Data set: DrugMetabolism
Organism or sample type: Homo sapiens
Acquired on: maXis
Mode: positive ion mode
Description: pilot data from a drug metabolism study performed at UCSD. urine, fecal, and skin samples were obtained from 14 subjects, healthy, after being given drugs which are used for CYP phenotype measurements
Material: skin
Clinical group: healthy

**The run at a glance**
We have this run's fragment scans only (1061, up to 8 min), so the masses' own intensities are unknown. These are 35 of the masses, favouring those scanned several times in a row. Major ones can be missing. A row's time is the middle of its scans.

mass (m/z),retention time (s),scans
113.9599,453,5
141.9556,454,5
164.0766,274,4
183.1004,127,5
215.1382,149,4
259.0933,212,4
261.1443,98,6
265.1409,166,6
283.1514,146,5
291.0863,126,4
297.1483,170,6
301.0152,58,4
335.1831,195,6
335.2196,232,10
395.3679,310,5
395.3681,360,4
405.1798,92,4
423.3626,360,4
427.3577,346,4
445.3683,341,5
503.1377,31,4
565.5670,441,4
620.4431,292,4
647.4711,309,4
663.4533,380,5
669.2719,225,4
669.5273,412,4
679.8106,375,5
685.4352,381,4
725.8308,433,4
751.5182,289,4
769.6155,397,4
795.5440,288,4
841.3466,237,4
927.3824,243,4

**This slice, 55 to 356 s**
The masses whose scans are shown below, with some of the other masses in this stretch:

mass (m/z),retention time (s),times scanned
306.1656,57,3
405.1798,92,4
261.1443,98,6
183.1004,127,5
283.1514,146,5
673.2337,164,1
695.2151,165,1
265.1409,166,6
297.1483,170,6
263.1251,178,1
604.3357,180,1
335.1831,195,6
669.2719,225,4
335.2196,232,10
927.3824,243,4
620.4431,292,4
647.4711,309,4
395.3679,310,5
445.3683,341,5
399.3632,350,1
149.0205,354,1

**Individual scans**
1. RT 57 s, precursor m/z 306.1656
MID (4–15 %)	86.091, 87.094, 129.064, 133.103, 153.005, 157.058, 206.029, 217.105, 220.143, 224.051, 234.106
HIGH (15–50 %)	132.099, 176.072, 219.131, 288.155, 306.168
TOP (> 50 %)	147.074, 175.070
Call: C12H24N3O6+; most likely C12H23N3O6 as [M+H]+. No structure assigned.
Assigned peaks: 288.155 C12H22N3O5+; 234.106 C8H16N3O5+; 219.131 C9H19N2O4+; 217.105 C10H17O5+; 175.070 C6H11N2O4+; 147.074 C5H11N2O3+; 129.064 C5H9N2O2+

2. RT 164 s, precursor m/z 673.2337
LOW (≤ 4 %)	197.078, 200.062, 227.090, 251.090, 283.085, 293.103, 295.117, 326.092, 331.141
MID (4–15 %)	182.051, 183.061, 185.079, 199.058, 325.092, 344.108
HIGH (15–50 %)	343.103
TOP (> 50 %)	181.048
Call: Composition C30H41O17+; not identified further.
Assigned peaks: 343.103 C15H19O9+; 325.092 C15H17O8+; 199.058 C9H11O5+; 185.079 C9H13O4+; 181.048 C9H9O4+

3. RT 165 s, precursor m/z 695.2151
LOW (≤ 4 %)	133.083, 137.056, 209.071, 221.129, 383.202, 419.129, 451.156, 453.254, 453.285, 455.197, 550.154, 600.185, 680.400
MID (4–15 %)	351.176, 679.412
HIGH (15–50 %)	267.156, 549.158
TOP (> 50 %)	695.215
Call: C30H40NaO17+; most likely C30H40O17 as [M+Na]+. No structure assigned. This ion alone may not settle the call.
Assigned peaks: 695.215 C30H40NaO17+ precursor; 455.197 C24H32NaO7+; 137.056 C6H10NaO2+

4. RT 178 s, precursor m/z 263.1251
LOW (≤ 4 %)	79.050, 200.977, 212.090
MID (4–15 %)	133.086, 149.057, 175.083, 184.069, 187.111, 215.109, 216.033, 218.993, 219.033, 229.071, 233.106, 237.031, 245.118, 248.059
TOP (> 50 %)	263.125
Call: Best ion formula, uncertain: C13H20NaO4+. This ion alone may not settle the call.

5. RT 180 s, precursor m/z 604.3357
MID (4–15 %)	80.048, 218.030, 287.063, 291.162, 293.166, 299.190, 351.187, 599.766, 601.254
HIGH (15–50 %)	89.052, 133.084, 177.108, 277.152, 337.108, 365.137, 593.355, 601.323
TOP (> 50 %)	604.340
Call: No confident formula. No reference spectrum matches.

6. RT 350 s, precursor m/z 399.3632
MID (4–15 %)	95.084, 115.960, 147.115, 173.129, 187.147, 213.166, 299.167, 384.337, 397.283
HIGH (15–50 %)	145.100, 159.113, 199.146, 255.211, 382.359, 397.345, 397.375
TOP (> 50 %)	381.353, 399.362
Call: Composition C28H47O+; not identified further. Likely class: Steroids and steroid derivatives.
Assigned peaks: 399.362 C28H47O+ precursor; 381.353 C28H45+; 255.211 C19H27+; 199.146 C15H19+; 187.147 C14H19+; 147.115 C11H15+; 145.100 C11H13+; 95.084 C7H11+
Chance of each structure for C28H46O [M+H]+: 0.07 ergosta-5,7-dien-3betabeta-ol, CC(C)C(C)CCC(C)C1CCC2C3=CC=C4CC(O)CCC4(C)C3CCC21C; 0.07 Dihydrotachysterol, CC1CCC(O)CC1=CC=C1CCCC2(C)C1CCC2C(C)C=CC(C)C(C)C; 0.86 other

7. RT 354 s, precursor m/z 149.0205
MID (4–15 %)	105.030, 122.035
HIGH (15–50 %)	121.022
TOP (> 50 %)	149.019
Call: Best ion formula, uncertain: C6H6NaO3+.

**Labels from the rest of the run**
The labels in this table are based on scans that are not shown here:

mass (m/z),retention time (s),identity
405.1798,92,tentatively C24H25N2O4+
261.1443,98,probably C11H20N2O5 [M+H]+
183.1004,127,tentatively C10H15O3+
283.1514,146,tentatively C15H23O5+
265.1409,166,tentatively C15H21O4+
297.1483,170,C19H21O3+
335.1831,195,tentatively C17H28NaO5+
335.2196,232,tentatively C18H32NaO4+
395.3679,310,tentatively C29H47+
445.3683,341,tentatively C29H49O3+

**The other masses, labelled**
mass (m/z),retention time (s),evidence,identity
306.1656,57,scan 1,probably C12H23N3O6 [M+H]+
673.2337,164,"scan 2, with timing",probably [M+H]+ of the molecule that gives 695.2151 (C30H40O17)
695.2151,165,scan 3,probably C30H40O17 [M+Na]+
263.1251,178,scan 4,tentatively C13H20NaO4+
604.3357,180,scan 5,not assigned
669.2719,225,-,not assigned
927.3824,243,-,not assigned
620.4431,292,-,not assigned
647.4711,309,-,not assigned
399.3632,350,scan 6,C28H47O+
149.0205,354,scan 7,tentatively C6H6NaO3+

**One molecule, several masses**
- At 165 s, 2 masses probably come from one molecule, C30H40O17: 695.2151 [M+Na]+ and 673.2337 [M+H]+.